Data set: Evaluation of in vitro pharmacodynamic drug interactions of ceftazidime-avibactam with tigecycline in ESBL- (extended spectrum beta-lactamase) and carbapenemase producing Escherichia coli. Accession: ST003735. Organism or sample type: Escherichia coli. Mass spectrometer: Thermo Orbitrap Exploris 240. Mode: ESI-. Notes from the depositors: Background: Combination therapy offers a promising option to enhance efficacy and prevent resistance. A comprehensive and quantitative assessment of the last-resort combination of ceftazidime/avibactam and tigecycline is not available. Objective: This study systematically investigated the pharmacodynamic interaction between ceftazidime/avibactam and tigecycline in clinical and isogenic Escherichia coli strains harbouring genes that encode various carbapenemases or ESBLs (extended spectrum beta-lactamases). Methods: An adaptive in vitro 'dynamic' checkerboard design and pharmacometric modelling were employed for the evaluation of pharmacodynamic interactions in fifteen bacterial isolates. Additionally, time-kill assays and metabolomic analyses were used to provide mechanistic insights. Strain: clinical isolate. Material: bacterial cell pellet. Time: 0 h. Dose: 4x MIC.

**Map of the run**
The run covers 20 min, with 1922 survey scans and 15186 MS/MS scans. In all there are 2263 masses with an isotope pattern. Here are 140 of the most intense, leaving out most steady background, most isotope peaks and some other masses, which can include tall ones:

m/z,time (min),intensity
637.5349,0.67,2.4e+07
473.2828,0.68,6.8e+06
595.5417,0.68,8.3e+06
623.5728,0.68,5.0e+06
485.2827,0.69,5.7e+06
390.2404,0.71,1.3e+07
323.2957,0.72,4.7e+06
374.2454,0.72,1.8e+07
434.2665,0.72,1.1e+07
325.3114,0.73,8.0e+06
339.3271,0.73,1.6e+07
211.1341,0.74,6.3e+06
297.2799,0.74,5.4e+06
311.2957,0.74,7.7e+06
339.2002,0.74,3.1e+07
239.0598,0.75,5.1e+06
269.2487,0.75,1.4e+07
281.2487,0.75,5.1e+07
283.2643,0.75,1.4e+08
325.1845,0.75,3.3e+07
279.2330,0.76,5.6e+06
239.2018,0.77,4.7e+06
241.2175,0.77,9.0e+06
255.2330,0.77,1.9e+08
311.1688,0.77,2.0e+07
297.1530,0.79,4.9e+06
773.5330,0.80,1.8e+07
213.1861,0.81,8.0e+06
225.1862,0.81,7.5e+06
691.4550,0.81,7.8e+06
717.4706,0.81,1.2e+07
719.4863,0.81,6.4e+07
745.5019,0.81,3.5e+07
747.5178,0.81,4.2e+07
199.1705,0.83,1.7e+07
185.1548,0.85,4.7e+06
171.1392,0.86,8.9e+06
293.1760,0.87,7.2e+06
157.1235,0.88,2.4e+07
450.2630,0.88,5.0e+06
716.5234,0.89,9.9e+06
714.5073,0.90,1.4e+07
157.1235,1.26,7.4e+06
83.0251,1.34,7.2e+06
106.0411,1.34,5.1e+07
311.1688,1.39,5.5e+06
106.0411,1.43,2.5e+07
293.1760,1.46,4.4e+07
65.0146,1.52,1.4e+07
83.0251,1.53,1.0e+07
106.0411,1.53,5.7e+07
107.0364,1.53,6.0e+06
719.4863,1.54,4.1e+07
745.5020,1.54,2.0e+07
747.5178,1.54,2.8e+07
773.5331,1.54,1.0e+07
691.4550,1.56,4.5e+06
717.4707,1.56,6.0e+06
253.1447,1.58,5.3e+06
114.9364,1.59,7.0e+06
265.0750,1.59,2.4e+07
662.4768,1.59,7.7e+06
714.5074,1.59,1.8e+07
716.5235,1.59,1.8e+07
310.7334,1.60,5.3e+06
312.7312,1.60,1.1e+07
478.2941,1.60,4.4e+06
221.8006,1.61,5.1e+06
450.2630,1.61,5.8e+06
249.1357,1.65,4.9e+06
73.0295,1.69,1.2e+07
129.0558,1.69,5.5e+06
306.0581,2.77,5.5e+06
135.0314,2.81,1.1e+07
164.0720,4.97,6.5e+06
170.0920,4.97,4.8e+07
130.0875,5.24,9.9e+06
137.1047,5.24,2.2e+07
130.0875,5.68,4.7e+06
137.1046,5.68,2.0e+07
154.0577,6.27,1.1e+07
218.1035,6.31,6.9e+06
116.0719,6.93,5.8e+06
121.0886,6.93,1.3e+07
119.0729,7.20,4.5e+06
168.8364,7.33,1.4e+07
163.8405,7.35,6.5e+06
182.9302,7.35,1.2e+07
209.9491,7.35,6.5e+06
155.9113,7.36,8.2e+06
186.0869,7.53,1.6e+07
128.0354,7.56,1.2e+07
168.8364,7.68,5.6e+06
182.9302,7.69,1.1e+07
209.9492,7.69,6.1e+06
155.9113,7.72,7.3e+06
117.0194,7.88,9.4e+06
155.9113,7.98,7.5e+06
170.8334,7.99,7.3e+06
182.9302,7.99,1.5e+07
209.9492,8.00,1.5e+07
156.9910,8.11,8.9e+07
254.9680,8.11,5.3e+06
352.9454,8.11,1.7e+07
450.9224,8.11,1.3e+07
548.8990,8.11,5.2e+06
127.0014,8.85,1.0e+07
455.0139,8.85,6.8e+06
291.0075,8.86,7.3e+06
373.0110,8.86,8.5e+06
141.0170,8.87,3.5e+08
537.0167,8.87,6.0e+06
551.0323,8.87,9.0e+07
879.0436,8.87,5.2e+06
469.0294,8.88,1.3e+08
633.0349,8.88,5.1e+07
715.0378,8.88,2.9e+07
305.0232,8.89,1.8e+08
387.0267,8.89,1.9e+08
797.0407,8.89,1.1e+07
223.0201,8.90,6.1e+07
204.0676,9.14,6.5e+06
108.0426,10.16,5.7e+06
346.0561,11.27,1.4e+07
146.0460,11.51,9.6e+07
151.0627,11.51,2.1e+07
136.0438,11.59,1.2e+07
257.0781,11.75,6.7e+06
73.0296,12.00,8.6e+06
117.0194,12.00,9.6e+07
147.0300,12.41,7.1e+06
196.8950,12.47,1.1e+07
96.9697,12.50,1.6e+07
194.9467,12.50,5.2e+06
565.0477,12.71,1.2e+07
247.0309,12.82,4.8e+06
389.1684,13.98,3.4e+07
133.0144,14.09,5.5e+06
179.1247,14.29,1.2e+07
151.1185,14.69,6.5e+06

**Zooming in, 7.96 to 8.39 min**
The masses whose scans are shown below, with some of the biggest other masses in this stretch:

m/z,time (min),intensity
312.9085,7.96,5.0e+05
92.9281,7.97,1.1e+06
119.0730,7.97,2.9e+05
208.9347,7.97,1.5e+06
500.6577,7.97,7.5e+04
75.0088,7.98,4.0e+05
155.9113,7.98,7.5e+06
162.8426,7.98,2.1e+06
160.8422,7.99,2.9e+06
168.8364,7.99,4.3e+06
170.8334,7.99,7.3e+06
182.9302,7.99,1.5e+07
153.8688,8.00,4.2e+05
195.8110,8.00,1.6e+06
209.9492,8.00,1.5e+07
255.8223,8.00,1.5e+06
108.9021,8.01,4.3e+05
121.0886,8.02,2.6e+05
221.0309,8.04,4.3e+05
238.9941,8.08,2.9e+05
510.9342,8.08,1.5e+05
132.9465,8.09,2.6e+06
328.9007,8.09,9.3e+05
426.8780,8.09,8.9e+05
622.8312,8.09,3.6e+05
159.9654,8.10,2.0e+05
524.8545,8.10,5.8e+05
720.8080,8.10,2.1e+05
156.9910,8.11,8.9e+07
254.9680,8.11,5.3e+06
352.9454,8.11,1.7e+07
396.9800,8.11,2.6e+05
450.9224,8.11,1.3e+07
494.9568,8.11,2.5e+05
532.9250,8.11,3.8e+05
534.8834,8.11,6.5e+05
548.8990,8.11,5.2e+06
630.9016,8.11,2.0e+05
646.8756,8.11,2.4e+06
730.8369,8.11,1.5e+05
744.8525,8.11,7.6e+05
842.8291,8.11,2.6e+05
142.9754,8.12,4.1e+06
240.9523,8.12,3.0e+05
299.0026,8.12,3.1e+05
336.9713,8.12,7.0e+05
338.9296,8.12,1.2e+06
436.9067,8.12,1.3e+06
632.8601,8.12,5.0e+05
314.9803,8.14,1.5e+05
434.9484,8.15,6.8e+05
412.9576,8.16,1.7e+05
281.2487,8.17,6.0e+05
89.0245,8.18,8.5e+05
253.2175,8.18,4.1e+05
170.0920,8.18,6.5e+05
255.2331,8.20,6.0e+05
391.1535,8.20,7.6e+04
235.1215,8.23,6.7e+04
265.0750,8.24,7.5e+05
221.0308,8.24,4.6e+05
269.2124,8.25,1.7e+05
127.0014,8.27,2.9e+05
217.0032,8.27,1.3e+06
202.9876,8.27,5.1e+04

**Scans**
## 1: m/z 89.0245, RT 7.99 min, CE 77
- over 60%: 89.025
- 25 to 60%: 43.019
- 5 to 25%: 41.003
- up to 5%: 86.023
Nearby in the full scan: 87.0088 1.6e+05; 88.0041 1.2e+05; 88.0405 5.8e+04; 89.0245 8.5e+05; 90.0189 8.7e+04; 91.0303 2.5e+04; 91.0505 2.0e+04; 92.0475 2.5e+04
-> Fragment formulas: 43.019 C2H3O-, 41.003 C2HO-. Composition C3H5O3-; not identified further.

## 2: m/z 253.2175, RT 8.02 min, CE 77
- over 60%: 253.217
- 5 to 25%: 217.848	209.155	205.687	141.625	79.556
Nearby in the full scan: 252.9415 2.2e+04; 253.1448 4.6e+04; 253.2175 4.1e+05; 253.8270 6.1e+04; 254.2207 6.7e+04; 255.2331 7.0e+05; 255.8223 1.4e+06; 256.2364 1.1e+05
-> Likely formula C16H30O2 ([M-H]-, ion C16H29O2-).

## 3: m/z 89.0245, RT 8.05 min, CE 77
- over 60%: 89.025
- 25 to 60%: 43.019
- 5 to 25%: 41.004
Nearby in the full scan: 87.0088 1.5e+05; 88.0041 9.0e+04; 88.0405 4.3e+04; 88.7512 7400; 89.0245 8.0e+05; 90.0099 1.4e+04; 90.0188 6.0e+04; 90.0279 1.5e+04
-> Peaks explained: 43.019 C2H3O-, 41.004 C2HO-. Composition C3H5O3-; not identified further.

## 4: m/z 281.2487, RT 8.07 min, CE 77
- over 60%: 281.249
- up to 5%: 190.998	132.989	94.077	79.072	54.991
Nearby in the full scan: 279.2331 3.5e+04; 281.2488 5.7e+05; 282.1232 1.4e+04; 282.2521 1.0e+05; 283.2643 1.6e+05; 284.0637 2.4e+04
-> Composition C18H33O2-; not identified further.

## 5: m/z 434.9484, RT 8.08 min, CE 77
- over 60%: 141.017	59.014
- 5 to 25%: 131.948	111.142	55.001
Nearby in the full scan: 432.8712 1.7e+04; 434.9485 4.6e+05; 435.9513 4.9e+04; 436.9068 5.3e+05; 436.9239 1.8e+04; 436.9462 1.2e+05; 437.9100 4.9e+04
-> Likely salt cluster ion: C8H15O12PNaK2-. A better scan would help confirm this.

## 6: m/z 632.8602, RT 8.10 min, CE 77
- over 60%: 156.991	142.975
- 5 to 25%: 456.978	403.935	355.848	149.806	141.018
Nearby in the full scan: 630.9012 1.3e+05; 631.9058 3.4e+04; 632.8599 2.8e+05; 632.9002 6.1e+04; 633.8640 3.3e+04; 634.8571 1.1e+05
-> Likely salt cluster ion: C10H17O14SCl2Na4K2-.

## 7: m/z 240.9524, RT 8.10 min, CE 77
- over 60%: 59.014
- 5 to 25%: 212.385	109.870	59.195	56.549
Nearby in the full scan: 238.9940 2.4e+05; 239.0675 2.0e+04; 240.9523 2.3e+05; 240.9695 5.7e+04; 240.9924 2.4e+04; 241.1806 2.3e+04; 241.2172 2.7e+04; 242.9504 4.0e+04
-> Likely salt cluster ion: C5H7O6K2-. A better scan would help confirm this.

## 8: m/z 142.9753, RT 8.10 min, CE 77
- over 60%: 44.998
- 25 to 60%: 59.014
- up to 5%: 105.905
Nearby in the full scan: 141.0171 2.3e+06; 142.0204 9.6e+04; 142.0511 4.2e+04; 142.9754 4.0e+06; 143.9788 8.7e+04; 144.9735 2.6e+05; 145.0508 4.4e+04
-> Likely salt cluster ion: C3H4O4K-. A better scan would help confirm this.

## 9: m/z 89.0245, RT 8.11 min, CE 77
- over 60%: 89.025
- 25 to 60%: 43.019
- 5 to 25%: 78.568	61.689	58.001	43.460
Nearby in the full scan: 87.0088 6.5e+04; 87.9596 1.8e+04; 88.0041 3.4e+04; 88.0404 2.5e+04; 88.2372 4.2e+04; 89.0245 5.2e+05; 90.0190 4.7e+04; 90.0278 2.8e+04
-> Composition C3H5O3-; not identified further. A better scan would help confirm this.

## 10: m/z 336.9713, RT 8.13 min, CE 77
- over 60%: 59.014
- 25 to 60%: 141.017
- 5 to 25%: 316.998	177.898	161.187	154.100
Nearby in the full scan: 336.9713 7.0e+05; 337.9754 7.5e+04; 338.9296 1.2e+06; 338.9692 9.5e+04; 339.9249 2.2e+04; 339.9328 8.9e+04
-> Likely salt cluster ion: C8H12O8NaK2-. A better scan would help confirm this.

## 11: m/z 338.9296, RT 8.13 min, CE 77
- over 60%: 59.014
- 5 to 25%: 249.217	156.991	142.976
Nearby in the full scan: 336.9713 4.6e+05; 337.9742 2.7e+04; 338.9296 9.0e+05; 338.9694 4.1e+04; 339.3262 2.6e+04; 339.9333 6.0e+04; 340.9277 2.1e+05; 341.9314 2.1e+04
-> Likely salt cluster ion: C5H10O10PK2-.

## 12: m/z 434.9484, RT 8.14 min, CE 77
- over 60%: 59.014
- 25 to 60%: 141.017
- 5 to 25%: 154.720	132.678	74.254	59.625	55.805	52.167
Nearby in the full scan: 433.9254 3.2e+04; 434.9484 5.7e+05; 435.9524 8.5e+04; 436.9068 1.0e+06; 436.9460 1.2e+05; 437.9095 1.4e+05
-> Likely salt cluster ion: C8H15O12PNaK2-.

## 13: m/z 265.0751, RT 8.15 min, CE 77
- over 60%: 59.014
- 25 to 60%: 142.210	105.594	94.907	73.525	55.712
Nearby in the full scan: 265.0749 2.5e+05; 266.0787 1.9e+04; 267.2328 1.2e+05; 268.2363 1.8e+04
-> Ion formula probably C10H17O6S-. A better scan would help confirm this. Some main peaks are unassigned, so the spectrum may be mixed.

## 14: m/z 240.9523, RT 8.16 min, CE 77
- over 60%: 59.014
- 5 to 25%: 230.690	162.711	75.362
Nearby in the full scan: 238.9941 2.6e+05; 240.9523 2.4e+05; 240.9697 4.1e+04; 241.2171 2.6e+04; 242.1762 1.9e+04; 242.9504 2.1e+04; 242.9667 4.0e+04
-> Likely salt cluster ion: C5H7O6K2-. A better scan would help confirm this.

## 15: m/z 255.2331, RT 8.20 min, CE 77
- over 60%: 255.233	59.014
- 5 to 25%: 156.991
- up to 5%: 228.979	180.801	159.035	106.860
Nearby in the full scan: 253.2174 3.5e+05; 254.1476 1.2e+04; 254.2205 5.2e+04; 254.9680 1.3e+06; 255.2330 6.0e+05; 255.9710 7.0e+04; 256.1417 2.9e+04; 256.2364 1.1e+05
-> Likely formula C16H32O2 ([M-H]-, ion C16H31O2-).
Chance of each structure for C16H32O2 [M-H]-:
  Tetradecyl acetate, CCCCCCCCCCCCCCOC(C)=O (0.21)
  tetradecan-2-yl acetate, CCCCCCCCCCCCC(C)OC(C)=O (0.04)
  tetradecan-5-yl acetate, CCCCCCCCCC(CCCC)OC(C)=O (0.03)
  tetradecan-7-yl acetate, CCCCCCCC(CCCCCC)OC(C)=O (0.03)
  none of these (0.69)

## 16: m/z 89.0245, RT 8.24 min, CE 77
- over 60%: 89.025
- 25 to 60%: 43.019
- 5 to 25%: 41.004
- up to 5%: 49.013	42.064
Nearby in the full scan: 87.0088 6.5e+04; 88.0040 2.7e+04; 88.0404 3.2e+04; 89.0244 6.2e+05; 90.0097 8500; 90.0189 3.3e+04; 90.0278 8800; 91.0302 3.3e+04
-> Fragment formulas: 43.019 C2H3O-, 41.004 C2HO-. Composition C3H5O3-; not identified further.

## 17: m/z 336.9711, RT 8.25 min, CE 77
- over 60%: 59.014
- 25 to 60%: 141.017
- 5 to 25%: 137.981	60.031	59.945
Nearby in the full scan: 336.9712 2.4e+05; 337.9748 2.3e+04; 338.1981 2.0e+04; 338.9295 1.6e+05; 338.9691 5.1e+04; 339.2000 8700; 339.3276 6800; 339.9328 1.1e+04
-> Likely salt cluster ion: C8H12O8NaK2-. A better scan would help confirm this.

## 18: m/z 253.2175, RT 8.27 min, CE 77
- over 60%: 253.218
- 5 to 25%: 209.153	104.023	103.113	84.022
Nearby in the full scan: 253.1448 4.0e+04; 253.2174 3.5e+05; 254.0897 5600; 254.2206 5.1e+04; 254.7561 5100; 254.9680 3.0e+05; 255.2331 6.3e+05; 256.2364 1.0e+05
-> Likely formula C16H30O2 ([M-H]-, ion C16H29O2-).

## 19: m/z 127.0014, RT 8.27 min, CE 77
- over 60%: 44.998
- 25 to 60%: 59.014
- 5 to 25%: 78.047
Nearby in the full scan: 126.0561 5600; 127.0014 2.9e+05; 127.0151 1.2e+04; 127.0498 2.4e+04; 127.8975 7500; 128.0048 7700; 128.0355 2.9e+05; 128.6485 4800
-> Likely salt cluster ion: C3H4O4Na-.

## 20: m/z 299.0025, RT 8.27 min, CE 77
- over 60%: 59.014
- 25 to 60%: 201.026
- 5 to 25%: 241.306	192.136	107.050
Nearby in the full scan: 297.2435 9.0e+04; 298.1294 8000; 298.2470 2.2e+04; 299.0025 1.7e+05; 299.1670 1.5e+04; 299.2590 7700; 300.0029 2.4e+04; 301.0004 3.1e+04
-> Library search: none. Formula: undetermined. Mass differences fit H3PO4 to 201.026.

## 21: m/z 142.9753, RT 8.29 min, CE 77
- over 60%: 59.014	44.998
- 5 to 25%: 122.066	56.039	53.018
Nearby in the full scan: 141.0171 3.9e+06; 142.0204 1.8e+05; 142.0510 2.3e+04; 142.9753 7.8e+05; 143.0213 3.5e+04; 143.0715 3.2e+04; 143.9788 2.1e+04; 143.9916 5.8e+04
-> Likely salt cluster ion: C3H4O4K-.

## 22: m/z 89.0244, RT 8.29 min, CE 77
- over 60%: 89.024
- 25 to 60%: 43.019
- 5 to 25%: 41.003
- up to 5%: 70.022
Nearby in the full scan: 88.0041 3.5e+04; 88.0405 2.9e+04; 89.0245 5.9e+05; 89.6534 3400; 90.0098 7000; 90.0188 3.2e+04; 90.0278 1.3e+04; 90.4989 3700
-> Fragments: 43.019 C2H3O-, 41.003 C2HO-. Composition C3H5O3-; not identified further.

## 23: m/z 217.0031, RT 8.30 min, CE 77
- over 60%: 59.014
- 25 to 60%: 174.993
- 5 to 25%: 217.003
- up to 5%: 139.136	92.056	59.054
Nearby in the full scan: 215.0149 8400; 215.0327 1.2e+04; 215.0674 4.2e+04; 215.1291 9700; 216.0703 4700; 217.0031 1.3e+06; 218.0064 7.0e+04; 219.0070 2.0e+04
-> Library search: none. Tentative formulas, best first: C4H11O6P2-, score 0.21. Mass differences fit C2H2O to 174.993.

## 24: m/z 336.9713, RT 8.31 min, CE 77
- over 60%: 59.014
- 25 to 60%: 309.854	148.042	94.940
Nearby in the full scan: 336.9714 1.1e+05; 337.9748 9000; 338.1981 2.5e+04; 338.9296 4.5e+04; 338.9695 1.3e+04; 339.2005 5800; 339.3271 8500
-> Likely salt cluster ion: C8H12O8NaK2-. A better scan would help confirm this.

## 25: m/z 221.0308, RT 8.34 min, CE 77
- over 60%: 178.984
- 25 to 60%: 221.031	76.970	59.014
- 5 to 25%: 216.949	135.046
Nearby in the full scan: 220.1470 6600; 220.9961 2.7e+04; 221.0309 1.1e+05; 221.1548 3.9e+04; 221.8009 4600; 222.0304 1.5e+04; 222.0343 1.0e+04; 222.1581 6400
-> Reads as inorganic or metal-containing ion.

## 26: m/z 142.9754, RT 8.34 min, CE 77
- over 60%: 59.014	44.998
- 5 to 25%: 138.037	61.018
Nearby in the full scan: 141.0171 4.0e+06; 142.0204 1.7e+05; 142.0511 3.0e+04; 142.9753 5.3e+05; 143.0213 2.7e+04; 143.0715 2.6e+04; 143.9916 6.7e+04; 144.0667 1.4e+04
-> Likely salt cluster ion: C3H4O4K-.

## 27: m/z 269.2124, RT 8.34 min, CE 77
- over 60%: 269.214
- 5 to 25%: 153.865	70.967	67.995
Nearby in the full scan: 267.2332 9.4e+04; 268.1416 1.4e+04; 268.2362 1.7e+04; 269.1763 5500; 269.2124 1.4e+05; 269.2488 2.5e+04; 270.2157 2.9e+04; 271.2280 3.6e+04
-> Ion formula probably C16H29O3-. A better scan would help confirm this.

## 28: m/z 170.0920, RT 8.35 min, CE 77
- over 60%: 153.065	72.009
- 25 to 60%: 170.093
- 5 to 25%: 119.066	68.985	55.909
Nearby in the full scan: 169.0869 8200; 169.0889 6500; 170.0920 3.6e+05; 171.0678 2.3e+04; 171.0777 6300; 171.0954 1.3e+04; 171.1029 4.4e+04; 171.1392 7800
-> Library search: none. Formula: undetermined. Mass differences fit NH3 to 153.065.

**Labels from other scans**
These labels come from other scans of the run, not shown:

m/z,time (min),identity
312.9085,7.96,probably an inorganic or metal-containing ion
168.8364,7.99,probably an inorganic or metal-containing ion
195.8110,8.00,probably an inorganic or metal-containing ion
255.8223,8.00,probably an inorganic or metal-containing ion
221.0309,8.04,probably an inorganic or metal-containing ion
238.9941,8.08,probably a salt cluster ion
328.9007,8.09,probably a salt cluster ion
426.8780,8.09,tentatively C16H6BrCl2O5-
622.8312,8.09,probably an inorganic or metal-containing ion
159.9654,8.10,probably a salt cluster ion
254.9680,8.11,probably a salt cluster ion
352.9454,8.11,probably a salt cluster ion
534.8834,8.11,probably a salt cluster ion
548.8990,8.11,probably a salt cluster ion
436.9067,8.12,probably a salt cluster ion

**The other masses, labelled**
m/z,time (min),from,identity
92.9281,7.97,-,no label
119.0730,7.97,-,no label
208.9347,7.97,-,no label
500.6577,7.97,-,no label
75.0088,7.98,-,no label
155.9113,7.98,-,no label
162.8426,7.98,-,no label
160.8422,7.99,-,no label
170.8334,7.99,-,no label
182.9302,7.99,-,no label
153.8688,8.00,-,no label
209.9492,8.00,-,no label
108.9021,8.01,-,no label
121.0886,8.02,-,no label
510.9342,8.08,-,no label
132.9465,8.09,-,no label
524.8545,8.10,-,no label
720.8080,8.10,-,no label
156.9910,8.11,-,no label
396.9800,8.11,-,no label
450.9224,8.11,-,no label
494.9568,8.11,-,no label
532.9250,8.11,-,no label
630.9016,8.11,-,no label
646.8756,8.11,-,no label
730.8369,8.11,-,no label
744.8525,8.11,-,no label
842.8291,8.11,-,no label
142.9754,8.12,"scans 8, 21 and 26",probably a salt cluster ion
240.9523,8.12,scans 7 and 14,probably a salt cluster ion
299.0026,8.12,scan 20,no label
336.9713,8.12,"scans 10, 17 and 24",probably a salt cluster ion
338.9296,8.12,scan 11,probably a salt cluster ion
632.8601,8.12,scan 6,probably a salt cluster ion
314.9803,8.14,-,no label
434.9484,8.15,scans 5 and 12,probably a salt cluster ion
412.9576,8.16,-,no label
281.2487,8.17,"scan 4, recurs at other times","probably C18H33O2- (perhaps background, or a peak's tail)"
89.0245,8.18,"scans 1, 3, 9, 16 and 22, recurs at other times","C3H5O3- (perhaps background, or a peak's tail)"
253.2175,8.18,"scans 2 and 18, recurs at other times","probably C16H30O2 [M-H]- (perhaps background, or a peak's tail)"
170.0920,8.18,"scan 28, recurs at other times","no label (perhaps background, or a peak's tail)"
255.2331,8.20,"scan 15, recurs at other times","probably C16H32O2 [M-H]- (perhaps background, or a peak's tail)"
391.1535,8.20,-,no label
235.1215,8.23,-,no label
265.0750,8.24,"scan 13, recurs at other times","tentatively C10H17O6S- (the spectrum may be mixed) (perhaps background, or a peak's tail)"
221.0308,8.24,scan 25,probably an inorganic or metal-containing ion
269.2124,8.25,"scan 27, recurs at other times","tentatively C16H29O3- (perhaps background, or a peak's tail)"
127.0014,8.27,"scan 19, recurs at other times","probably a salt cluster ion (perhaps background, or a peak's tail)"
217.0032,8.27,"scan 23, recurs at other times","no label (perhaps background, or a peak's tail)"
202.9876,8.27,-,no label